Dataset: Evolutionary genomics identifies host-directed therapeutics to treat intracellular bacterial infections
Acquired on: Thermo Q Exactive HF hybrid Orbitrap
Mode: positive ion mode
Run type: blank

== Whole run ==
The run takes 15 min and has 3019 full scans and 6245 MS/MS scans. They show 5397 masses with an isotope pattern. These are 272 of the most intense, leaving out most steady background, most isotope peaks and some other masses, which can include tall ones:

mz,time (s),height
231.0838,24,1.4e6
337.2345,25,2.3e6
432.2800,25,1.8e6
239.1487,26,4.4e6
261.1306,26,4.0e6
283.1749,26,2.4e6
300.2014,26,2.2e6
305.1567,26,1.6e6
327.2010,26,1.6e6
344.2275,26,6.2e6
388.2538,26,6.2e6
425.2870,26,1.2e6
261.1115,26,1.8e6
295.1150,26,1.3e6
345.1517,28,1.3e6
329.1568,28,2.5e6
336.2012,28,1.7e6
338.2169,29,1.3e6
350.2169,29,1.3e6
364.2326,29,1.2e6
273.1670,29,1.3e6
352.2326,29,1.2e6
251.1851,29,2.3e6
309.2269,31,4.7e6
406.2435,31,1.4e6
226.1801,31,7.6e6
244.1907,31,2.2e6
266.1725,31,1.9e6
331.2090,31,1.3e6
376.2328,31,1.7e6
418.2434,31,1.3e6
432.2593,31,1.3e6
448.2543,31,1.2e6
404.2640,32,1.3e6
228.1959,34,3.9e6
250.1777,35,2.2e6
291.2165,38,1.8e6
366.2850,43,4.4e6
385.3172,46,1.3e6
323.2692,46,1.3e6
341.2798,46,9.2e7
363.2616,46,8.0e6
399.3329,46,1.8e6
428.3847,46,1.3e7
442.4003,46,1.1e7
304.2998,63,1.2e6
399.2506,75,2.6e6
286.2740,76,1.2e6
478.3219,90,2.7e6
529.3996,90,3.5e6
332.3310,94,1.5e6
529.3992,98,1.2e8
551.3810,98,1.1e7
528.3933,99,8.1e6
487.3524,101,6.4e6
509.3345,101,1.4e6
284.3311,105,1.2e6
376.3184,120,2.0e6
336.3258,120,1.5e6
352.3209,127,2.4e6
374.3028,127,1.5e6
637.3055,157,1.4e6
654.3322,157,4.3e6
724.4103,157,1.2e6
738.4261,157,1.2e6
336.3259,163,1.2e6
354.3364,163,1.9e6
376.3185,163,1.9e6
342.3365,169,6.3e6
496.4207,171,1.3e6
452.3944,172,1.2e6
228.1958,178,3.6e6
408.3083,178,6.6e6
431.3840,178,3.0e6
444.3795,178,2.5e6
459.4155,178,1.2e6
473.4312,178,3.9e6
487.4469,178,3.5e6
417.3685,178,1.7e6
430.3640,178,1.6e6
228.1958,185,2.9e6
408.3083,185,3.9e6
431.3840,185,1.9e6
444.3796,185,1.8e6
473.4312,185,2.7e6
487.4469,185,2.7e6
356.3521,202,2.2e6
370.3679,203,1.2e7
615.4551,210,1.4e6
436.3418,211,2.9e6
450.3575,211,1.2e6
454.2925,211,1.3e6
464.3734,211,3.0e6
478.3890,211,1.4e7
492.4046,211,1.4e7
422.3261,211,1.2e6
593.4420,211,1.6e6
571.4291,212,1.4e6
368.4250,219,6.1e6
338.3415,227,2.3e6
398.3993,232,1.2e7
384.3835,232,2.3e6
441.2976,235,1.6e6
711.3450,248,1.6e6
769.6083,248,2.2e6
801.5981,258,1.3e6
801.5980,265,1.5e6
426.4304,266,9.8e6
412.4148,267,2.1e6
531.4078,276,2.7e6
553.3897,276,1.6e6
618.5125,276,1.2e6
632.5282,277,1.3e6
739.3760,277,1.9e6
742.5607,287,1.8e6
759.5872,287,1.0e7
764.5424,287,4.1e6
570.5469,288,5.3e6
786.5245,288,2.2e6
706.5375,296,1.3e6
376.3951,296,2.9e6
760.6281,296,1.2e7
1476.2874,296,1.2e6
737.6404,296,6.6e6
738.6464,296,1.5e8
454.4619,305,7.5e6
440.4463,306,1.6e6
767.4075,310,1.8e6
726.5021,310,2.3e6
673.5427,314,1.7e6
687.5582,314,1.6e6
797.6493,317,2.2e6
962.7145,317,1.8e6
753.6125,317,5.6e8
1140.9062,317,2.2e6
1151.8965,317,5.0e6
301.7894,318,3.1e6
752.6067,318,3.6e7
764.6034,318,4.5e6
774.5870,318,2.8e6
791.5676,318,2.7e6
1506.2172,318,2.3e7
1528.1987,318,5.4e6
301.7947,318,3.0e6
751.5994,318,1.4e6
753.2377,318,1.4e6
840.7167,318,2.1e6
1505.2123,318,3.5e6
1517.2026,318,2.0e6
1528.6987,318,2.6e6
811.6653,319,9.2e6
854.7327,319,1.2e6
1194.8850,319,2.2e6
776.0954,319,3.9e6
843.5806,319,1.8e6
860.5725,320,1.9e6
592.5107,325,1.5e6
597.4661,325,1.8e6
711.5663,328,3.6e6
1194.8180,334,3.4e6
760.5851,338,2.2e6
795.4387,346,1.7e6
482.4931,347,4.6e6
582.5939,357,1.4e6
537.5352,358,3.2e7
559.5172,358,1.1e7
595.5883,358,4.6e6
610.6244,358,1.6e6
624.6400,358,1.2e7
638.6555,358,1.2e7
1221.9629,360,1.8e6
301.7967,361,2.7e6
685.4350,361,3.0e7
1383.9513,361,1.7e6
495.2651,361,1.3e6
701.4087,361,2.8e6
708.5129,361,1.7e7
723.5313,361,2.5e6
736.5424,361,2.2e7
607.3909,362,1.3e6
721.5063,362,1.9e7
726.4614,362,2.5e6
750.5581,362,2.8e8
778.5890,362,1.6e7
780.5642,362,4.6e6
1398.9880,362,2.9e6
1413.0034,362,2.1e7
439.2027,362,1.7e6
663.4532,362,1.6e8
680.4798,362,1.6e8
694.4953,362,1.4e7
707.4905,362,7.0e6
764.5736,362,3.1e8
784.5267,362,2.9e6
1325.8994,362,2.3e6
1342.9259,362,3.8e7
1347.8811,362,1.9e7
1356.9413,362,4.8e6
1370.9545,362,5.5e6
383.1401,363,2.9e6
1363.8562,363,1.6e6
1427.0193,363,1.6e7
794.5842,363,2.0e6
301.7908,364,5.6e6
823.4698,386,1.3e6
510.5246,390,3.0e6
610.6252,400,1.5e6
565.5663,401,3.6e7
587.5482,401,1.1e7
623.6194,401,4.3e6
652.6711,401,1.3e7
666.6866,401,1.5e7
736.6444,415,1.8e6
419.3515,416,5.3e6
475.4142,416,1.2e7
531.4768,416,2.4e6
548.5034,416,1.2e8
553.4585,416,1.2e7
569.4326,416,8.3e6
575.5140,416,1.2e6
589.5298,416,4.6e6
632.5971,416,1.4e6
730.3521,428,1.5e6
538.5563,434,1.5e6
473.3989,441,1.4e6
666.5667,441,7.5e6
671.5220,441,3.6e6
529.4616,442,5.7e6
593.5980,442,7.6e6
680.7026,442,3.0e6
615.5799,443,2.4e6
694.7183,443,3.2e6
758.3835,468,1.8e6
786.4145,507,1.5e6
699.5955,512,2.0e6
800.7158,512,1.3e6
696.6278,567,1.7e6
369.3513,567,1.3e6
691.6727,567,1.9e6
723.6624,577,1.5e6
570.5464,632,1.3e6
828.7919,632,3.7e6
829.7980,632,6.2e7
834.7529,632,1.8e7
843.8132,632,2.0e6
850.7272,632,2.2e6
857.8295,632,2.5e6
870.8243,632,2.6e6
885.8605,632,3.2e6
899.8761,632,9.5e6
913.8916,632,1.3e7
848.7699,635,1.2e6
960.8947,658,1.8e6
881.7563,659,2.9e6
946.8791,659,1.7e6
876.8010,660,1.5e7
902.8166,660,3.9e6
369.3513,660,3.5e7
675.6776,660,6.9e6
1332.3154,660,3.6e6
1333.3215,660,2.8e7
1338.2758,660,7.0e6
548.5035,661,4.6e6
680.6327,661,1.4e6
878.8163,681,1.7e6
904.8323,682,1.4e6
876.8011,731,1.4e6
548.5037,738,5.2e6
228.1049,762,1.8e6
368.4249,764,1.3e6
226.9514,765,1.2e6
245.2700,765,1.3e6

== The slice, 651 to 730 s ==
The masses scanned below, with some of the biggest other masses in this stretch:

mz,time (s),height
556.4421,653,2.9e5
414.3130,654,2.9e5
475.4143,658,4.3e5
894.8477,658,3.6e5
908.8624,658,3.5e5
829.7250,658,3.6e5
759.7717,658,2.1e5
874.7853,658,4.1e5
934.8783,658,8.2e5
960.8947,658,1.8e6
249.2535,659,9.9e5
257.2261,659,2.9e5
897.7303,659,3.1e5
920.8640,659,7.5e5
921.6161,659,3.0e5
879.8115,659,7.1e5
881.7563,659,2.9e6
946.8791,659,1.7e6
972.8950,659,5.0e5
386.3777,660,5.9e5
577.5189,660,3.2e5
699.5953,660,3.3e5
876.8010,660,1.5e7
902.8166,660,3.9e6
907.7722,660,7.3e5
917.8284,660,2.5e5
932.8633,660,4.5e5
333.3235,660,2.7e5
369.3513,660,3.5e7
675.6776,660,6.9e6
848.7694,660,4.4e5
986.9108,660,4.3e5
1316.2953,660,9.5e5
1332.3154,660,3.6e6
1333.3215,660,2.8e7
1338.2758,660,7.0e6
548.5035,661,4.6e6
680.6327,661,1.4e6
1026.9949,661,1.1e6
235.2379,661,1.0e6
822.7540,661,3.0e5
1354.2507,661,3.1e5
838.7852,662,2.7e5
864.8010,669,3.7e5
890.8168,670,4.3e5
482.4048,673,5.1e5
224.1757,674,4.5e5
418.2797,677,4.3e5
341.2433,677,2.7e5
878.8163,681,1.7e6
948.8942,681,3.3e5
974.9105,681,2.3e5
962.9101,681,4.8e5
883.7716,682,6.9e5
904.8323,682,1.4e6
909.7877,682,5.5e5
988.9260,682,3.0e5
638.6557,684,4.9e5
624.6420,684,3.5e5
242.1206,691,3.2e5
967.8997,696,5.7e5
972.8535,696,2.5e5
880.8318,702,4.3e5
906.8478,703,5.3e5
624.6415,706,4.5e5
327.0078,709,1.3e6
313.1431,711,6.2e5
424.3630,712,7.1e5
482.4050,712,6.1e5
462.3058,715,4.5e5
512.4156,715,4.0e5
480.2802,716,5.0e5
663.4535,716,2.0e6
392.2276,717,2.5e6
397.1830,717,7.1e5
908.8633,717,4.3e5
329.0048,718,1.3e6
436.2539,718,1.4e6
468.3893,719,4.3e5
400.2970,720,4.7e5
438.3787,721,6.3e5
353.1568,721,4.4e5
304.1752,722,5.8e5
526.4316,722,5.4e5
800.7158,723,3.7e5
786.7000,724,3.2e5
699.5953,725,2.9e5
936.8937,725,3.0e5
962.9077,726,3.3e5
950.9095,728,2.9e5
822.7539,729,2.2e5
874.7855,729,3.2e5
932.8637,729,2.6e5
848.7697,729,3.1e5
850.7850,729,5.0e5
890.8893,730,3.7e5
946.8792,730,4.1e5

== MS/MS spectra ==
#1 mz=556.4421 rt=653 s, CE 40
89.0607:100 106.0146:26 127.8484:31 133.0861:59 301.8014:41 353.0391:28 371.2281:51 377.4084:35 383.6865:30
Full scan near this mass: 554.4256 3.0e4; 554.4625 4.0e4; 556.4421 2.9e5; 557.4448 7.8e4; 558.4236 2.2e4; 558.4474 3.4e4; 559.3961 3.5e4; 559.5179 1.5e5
Best ion formula, uncertain: C28H62NO9+.

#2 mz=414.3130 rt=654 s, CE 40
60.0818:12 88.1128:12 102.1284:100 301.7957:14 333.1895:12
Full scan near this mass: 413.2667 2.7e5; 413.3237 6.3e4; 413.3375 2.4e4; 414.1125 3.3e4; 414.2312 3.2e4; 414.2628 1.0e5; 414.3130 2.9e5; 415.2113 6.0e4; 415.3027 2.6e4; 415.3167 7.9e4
By mass alone: 102.1284 C6H16N+, 88.1128 C5H14N+. Formula candidates: C23H45NO3P+ 0.08. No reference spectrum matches.

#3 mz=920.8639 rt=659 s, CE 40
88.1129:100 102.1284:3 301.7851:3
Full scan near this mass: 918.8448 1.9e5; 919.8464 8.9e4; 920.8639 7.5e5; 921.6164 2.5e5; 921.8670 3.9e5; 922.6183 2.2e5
The ion is C58H114NO6+.

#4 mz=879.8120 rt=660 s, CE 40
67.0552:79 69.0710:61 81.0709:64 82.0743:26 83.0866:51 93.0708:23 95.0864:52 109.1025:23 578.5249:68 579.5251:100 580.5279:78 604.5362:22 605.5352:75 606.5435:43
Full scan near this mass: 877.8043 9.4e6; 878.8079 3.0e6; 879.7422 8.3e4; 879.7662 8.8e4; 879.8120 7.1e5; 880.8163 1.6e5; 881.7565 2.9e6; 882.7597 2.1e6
The ion is C54H107N2O6+. Another ion of the same compound would help confirm this.
Peaks: 109.1025 = C8H13+; 95.0864 = C7H11+; 93.0708 = C7H9+; 83.0866 = C6H11+; 81.0709 = C6H9+; 69.0710 = C5H9+; 67.0552 = C5H7+

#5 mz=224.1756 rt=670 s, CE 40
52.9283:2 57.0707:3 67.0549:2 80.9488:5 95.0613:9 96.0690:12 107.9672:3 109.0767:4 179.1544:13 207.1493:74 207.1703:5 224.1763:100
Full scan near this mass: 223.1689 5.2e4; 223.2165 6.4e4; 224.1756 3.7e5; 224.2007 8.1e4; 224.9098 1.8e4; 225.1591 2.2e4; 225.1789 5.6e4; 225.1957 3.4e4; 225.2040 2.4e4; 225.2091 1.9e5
Best ion formula, uncertain: C12H22N3O+. This spectrum alone may not be enough to confirm it.

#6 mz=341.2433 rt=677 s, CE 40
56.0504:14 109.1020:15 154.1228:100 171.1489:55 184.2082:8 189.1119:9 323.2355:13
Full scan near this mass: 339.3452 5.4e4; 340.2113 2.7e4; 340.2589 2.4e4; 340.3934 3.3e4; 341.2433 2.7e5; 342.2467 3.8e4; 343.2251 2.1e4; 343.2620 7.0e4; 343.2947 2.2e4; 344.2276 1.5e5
Best ion formula, uncertain: C18H33N2O4+.
Peaks: 323.2355 = C18H31N2O3+ (loss of H2O); 154.1228 = C9H16NO+; 109.1020 = C8H13+; 56.0504 = C3H6N+

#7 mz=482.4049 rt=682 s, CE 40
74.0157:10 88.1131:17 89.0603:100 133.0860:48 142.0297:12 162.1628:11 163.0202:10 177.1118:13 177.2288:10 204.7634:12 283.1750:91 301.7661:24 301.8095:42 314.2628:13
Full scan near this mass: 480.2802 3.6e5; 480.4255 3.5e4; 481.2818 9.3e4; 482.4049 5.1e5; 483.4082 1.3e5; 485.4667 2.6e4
Best ion formula, uncertain: C25H56NO7+. This spectrum alone may not be enough to confirm it.

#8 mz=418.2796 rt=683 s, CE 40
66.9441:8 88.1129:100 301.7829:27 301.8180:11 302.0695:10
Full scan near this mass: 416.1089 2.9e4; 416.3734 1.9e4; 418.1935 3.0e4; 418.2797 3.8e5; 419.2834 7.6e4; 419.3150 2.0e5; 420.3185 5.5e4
Best ion formula, uncertain: C21H40NO7+. A better scan would help confirm this.
Peaks: 88.1129 = C5H14N+

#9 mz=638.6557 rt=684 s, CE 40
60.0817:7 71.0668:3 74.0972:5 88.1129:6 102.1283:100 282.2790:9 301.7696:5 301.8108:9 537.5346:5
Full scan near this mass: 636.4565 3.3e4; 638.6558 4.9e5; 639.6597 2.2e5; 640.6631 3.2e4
By mass alone: 102.1283 C6H16N+, 88.1129 C5H14N+, 74.0972 C4H12N+, 60.0817 C3H10N+. Formula candidates: C40H84N3O2+ 0.41. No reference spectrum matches.

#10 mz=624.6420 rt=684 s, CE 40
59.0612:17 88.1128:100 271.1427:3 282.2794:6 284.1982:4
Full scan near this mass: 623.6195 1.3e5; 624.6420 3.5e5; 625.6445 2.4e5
By mass alone: 88.1128 C5H14N+, 59.0612 C2H7N2+. Formula candidates: C44H82N+ 0.11. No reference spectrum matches.

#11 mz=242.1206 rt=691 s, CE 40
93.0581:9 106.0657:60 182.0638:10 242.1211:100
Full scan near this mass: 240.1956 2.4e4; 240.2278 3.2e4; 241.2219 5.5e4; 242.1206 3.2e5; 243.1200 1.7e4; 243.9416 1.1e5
Ion C12H20NO2S+, likely [M+H]+ of C12H19NO2S; structure open.
Peaks: 242.1211 = C12H20NO2S+ (precursor); 182.0638 = C9H12NOS+ (loss of C3H8O); 106.0657 = C7H8N+; 93.0581 = C6H7N+•

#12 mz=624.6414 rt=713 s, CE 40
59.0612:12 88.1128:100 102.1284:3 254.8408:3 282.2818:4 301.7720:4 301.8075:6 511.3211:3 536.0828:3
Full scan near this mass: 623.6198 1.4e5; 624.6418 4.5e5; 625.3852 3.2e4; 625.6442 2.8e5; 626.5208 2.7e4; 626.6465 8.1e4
By mass alone: 88.1128 C5H14N+, 59.0612 C2H7N2+. Formula candidates: C39H82N3O2+ 0.11. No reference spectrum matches.

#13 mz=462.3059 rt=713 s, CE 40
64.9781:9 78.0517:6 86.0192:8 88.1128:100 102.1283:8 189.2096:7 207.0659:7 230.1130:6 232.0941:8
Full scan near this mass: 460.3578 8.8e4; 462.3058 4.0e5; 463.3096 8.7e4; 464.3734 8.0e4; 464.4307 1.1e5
By mass alone: 102.1283 C6H16N+, 88.1128 C5H14N+. No formula scored well. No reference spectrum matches.

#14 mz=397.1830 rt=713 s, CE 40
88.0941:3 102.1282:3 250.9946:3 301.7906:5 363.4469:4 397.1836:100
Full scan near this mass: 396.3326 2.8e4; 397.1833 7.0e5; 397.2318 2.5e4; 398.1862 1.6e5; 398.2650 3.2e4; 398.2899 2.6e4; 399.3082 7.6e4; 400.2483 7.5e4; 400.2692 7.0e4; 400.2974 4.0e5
The ion is C18H30NaO8+. Another ion of the same compound would help confirm this.

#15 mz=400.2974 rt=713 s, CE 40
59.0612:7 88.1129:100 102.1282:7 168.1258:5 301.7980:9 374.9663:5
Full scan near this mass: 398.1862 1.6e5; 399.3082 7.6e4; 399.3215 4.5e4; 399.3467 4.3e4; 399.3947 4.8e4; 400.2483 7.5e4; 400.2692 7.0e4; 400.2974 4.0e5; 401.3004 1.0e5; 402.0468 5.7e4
By mass alone: 102.1282 C6H16N+, 88.1129 C5H14N+, 59.0612 C2H7N2+. No formula scored well. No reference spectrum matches.

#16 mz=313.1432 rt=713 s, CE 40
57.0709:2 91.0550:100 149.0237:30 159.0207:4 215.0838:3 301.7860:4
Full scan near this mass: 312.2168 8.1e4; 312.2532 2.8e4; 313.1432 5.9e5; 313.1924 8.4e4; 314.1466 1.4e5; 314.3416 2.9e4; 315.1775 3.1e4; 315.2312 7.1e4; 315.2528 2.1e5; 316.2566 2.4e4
[M+H]+ of C19H20O4; probably Benzyl butyl phthalate, CCCCOC(=O)c1ccccc1C(=O)OCc1ccccc1 or a near isomer.
Peaks: 149.0237 = C8H5O3+; 91.0550 = C7H7+

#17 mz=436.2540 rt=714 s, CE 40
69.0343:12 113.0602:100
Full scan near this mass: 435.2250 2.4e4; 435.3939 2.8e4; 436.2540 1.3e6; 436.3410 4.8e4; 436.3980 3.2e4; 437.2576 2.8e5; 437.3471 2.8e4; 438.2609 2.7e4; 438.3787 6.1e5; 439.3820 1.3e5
[M+NH4]+ of C20H34O9; best candidate, uncertain: C=C(C)C(=O)OCCOCCOCCOCCOCCOCCOC(=O)C(=C)C.
Candidates for C20H34O9 [M+NH4]+, with the chance of each: C=C(C)C(=O)OCCOCCOCCOCCOCCOCCOC(=O)C(=C)C, p=0.68; something else, p=0.32
Peaks: 113.0602 = C6H9O2+; 69.0343 = C4H5O+

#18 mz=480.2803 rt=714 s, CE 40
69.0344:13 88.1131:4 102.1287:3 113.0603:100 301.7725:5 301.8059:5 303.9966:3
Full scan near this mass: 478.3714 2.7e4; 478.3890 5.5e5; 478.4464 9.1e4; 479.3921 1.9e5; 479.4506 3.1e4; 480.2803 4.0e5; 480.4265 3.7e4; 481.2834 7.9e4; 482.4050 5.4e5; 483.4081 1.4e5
[M+NH4]+ of C22H38O10; best candidate, uncertain: C=C(C)C(=O)OCCOCCOCCOCCOCCOCCOCCOC(=O)C(=C)C.
Candidates for C22H38O10 [M+NH4]+, with the chance of each: C=C(C)C(=O)OCCOCCOCCOCCOCCOCCOCCOC(=O)C(=C)C, p=0.55; something else, p=0.45
Peaks: 113.0603 = C6H9O2+; 69.0344 = C4H5O+

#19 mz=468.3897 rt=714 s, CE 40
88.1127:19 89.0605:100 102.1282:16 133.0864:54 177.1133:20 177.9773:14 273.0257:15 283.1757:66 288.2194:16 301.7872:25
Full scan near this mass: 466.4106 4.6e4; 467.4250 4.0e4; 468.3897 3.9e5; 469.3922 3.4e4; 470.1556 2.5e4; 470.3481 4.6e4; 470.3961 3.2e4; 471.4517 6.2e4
Ion C24H54NO7+, likely [M+NH4]+ of C24H50O7; structure open.
Candidates for C24H50O7 [M+NH4]+, with the chance of each: Hexaethylene glycol monododecyl ether, CCCCCCCCCCCCOCCOCCOCCOCCOCCOCCO, p=0.14; CCCCCCCCCCC(C)OCCOCCOCCOCCOCCOCCO (in silico), p=0.10; CC(C)CC(C)CC(CC(C)C)OCCOCCOCCOCCOCCOCCO, p=0.05; something else, p=0.71

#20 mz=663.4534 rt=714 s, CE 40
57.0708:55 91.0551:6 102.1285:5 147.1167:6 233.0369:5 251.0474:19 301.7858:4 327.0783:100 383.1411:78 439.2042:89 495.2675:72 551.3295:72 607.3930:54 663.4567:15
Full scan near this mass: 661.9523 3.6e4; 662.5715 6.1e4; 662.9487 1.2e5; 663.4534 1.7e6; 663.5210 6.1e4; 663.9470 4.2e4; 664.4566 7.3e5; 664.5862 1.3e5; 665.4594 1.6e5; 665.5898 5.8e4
Precursor loses C4H8 to 607.3930. By mass alone: 91.0551 C7H7+, 57.0708 C4H9+. No formula scored well. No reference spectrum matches.

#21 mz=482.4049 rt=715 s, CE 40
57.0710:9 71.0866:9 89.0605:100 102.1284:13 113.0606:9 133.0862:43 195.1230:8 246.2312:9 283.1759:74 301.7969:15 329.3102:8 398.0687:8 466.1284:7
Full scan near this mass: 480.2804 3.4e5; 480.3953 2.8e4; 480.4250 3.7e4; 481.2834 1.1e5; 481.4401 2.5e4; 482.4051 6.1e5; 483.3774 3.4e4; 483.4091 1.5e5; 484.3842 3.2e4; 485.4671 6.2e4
Ion C25H56NO7+, likely [M+NH4]+ of C25H52O7; structure open. Likely class: Organooxygen compounds.
Candidates for C25H52O7 [M+NH4]+, with the chance of each: CCCCCCCCCCCCCOCCOCCOCCOCCOCCOCCO, p=0.28; CCCCCCCCCCCC(C)OCCOCCOCCOCCOCCOCCO (in silico), p=0.06; something else, p=0.66
Peaks: 283.1759 = C12H27O7+; 195.1230 = C8H19O5+; 113.0606 = C6H9O2+; 71.0866 = C5H11+; 57.0710 = C4H9+

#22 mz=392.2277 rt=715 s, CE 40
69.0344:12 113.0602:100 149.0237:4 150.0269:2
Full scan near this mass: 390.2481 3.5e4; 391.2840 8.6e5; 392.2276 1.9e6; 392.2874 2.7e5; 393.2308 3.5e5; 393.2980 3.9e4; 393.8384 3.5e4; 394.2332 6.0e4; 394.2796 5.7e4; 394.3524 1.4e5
[M+NH4]+ of C18H30O8; best candidate, uncertain: C=C(C)C(=O)OCCOCCOCCOCCOCCOC(=O)C(=C)C.
Candidates for C18H30O8 [M+NH4]+, with the chance of each: C=C(C)C(=O)OCCOCCOCCOCCOCCOC(=O)C(=C)C, p=0.68; something else, p=0.32
Peaks: 149.0237 = C8H5O3+; 113.0602 = C6H9O2+; 69.0344 = C4H5O+

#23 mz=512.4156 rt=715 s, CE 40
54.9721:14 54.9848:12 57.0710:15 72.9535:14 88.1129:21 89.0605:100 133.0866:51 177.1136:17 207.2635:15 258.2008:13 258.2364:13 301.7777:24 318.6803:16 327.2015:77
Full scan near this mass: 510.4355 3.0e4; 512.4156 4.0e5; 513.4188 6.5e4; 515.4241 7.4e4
Best ion formula, uncertain: C26H58NO8+. This spectrum alone may not be enough to confirm it.
Peaks: 258.2364 = C19H30+•; 177.1136 = C8H17O4+; 133.0866 = C6H13O3+; 89.0605 = C4H9O2+; 57.0710 = C4H9+

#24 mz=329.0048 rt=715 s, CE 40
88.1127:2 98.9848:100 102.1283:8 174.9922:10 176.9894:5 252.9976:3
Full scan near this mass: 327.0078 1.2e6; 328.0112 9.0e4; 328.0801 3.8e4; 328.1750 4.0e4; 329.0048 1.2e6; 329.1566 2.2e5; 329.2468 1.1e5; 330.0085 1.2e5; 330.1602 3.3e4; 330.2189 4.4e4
Best ion formula, uncertain: C9H19Cl3O4P+. What was isolated is the M+2 isotope of that ion.

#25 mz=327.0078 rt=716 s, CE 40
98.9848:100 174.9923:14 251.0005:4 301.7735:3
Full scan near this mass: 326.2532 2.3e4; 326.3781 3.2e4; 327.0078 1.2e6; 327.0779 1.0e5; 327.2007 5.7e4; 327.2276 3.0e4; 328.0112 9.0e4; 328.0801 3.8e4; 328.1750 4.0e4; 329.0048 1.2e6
Best ion formula, uncertain: C9H19Cl3O4P+.
Peaks: 174.9923 = C3H9ClO4P+

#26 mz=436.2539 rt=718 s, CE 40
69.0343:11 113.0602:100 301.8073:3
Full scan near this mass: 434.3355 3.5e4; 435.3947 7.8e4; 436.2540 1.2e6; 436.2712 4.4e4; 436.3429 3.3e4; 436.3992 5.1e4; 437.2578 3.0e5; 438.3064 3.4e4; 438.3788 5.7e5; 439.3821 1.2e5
[M+NH4]+ of C20H34O9; best candidate, uncertain: C=C(C)C(=O)OCCOCCOCCOCCOCCOCCOC(=O)C(=C)C. Likely class: Carboxylic acids and derivatives.
Candidates for C20H34O9 [M+NH4]+, with the chance of each: C=C(C)C(=O)OCCOCCOCCOCCOCCOCCOC(=O)C(=C)C, p=0.68; something else, p=0.32
Peaks: 113.0602 = C6H9O2+; 69.0343 = C4H5O+

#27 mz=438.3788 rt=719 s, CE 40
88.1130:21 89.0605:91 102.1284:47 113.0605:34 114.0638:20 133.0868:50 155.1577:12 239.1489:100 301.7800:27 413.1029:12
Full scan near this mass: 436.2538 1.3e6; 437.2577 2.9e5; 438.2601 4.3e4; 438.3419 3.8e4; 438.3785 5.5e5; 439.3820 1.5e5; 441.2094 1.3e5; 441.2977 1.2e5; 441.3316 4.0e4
Best ion formula, uncertain: C23H52NO6+.
Peaks: 113.0605 = C6H9O2+

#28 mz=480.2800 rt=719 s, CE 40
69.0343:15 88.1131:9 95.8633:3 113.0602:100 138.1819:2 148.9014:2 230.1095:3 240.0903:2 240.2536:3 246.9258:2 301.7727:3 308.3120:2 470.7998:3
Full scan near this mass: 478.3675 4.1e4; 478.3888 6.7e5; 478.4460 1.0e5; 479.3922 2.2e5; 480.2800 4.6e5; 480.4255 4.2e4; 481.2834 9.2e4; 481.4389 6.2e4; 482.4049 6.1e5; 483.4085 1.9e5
[M+NH4]+ of C22H38O10; best candidate, uncertain: C=C(C)C(=O)OCCOCCOCCOCCOCCOCCOCCOC(=O)C(=C)C. Likely class: Carboxylic acids and derivatives.
Candidates for C22H38O10 [M+NH4]+, with the chance of each: C=C(C)C(=O)OCCOCCOCCOCCOCCOCCOCCOC(=O)C(=C)C, p=0.54; something else, p=0.46
Peaks: 113.0602 = C6H9O2+; 69.0343 = C4H5O+

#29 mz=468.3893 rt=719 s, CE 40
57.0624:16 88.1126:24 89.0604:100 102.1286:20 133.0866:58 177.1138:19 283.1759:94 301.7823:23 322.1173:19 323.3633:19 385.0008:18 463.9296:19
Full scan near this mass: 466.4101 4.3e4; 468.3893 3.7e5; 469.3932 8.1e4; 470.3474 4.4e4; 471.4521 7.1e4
Best ion formula, uncertain: C24H54NO7+.
Peaks: 283.1759 = C12H27O7+

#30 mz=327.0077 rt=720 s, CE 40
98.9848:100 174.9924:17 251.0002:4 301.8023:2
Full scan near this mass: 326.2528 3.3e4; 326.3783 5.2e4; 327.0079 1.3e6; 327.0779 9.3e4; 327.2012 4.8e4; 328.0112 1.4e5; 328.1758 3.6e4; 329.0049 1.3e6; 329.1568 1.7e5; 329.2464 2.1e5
Best ion formula, uncertain: C9H19Cl3O4P+.

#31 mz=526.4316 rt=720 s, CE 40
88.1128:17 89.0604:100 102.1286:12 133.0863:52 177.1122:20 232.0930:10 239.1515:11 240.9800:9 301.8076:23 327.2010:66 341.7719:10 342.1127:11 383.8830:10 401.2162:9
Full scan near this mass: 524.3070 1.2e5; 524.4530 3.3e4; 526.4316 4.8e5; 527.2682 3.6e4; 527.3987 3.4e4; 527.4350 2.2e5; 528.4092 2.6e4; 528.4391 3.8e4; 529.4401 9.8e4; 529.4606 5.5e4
Ion C27H60NO8+, likely [M+NH4]+ of C27H56O8; structure open. A better scan would help confirm this.
Candidates for C27H56O8 [M+NH4]+, with the chance of each: CCCCCCCCCCCCCOCCOCCOCCOCCOCCOCCOCCO, p=0.17; CCCCCCCCCCCC(C)OCCOCCOCCOCCOCCOCCOCCO (in silico), p=0.09; something else, p=0.74

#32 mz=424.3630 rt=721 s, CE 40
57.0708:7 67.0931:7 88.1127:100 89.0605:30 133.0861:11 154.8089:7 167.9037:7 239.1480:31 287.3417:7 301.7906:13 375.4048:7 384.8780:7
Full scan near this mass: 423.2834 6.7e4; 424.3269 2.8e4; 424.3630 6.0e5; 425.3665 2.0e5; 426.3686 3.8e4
Best ion formula, uncertain: C22H50NO6+. Likely class: Organooxygen compounds. A better scan would help confirm this.
Peaks: 57.0708 = C4H9+

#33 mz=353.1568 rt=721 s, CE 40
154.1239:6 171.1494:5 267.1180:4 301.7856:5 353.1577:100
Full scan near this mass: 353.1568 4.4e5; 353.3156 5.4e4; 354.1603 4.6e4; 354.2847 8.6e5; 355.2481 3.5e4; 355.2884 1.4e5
The ion is C16H26NaO7+. Another ion of the same compound would help confirm this.

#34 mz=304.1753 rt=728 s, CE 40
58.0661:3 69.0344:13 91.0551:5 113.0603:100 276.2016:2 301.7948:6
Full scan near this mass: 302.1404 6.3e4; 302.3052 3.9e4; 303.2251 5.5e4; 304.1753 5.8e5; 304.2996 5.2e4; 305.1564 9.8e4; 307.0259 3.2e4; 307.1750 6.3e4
[M+NH4]+ of C14H22O6, probably C=C(C)C(=O)OCCOCCOCCOC(=O)C(=C)C.
Candidates for C14H22O6 [M+NH4]+, with the chance of each: C=C(C)C(=O)OCCOCCOCCOC(=O)C(=C)C, p=0.75; something else, p=0.25
Peaks: 113.0603 = C6H9O2+ (*CCOC(=O)C(=C)C); 91.0551 = C7H7+; 69.0344 = C4H5O+ (*C(=O)C(=C)C)

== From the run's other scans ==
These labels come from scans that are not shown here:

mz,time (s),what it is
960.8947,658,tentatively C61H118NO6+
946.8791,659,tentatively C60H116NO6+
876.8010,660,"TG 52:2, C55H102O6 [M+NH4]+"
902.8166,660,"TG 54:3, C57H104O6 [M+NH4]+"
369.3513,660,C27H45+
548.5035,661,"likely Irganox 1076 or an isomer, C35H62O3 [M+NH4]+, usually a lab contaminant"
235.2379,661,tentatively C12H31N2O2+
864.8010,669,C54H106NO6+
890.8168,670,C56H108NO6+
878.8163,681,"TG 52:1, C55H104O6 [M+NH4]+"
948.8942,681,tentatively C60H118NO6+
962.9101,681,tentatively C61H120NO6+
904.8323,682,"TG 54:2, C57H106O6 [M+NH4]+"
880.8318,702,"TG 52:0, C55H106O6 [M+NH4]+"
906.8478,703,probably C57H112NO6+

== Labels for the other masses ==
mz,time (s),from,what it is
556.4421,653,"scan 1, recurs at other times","tentatively C28H62NO9+ (perhaps background, or a peak's tail)"
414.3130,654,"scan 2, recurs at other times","unlabelled (perhaps background, or a peak's tail)"
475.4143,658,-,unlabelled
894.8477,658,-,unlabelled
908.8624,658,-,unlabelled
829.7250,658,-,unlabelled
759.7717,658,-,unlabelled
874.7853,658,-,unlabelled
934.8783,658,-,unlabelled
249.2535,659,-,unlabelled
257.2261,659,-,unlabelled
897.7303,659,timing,probably [M+K]+ of the molecule that gives 876.8010 (TG 52:2)
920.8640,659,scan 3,C58H114NO6+
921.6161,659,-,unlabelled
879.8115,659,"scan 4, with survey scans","probably an isotope peak of 876.8010, and not the ion that its scan alone suggests"
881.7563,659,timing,probably [M+Na]+ of the molecule that gives 876.8010 (TG 52:2)
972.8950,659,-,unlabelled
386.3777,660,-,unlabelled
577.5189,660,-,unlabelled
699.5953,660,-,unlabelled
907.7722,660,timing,probably [M+Na]+ of the molecule that gives 902.8166 (TG 54:3)
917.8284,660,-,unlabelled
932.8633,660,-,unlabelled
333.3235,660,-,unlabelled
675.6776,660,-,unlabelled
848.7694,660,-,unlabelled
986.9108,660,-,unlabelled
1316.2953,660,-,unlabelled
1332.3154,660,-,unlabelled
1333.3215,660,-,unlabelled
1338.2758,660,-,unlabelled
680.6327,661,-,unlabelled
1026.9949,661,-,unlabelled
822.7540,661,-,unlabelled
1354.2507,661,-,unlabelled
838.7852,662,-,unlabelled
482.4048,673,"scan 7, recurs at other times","tentatively C25H56NO7+ (perhaps background, or a peak's tail)"
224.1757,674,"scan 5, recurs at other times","tentatively C12H22N3O+ (perhaps background, or a peak's tail)"
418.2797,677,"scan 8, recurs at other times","tentatively C21H40NO7+ (perhaps background, or a peak's tail)"
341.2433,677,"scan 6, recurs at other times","tentatively C18H33N2O4+ (perhaps background, or a peak's tail)"
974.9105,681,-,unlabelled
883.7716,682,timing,probably [M+Na]+ of the molecule that gives 878.8163 (TG 52:1)
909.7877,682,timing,probably [M+Na]+ of the molecule that gives 904.8323 (TG 54:2)
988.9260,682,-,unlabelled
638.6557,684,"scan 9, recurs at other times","unlabelled (perhaps background, or a peak's tail)"
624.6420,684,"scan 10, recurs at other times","unlabelled (perhaps background, or a peak's tail)"
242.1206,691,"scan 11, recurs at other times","probably C12H19NO2S [M+H]+ (perhaps background, or a peak's tail)"
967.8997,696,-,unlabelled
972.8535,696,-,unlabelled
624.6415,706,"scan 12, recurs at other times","unlabelled (perhaps background, or a peak's tail)"
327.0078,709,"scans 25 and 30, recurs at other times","tentatively C9H19Cl3O4P+ (perhaps background, or a peak's tail)"
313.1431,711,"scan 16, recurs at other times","likely Benzyl butyl phthalate or an isomer, C19H20O4 [M+H]+, usually a lab contaminant (perhaps background, or a peak's tail)"
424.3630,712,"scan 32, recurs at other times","tentatively C22H50NO6+ (perhaps background, or a peak's tail)"
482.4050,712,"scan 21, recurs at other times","probably C25H52O7 [M+NH4]+ (perhaps background, or a peak's tail)"
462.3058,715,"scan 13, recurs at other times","unlabelled (perhaps background, or a peak's tail)"
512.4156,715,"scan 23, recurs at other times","tentatively C26H58NO8+ (perhaps background, or a peak's tail)"
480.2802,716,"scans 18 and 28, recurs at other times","tentatively C=C(C)C(=O)OCCOCCOCCOCCOCCOCCOCCOC(=O)C(=C)C, C22H38O10 [M+NH4]+, usually a lab contaminant (perhaps background, or a peak's tail)"
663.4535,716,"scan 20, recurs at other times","unlabelled (perhaps background, or a peak's tail)"
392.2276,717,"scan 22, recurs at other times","tentatively C=C(C)C(=O)OCCOCCOCCOCCOCCOC(=O)C(=C)C, C18H30O8 [M+NH4]+, usually a lab contaminant (perhaps background, or a peak's tail)"
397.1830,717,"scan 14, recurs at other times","probably C18H30NaO8+ (perhaps background, or a peak's tail)"
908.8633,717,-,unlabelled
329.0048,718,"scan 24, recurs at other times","perhaps an isotope peak of C9H19Cl3O4P+ (perhaps background, or a peak's tail)"
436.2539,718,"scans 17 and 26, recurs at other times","tentatively C=C(C)C(=O)OCCOCCOCCOCCOCCOCCOC(=O)C(=C)C, C20H34O9 [M+NH4]+, usually a lab contaminant (perhaps background, or a peak's tail)"
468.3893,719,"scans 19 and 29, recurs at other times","probably C24H50O7 [M+NH4]+ (perhaps background, or a peak's tail)"
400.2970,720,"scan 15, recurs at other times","unlabelled (perhaps background, or a peak's tail)"
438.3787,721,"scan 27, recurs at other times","tentatively C23H52NO6+ (perhaps background, or a peak's tail)"
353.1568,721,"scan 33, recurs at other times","probably C16H26NaO7+ (perhaps background, or a peak's tail)"
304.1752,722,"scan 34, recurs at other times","likely C=C(C)C(=O)OCCOCCOCCOC(=O)C(=C)C, C14H22O6 [M+NH4]+, usually a lab contaminant (perhaps background, or a peak's tail)"
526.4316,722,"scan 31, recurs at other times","probably C27H56O8 [M+NH4]+ (perhaps background, or a peak's tail)"
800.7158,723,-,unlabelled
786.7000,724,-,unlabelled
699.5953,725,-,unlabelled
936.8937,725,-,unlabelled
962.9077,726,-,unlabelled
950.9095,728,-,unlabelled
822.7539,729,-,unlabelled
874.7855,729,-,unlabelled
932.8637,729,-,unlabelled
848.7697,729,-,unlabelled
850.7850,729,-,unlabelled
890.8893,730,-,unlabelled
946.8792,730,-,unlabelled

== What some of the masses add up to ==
- At 660 s, 3 masses probably come from one molecule, TG 52:2 (C55H102O6): 876.8010 [M+NH4]+, 881.7563 [M+Na]+ and 897.7303 [M+K]+.
- At 660 s, 2 masses probably come from one molecule, TG 54:3 (C57H104O6): 902.8166 [M+NH4]+ and 907.7722 [M+Na]+.
- At 681 s, 2 masses probably come from one molecule, TG 52:1 (C55H104O6): 878.8163 [M+NH4]+ and 883.7716 [M+Na]+.
- At 682 s, 2 masses probably come from one molecule, TG 54:2 (C57H106O6): 904.8323 [M+NH4]+ and 909.7877 [M+Na]+.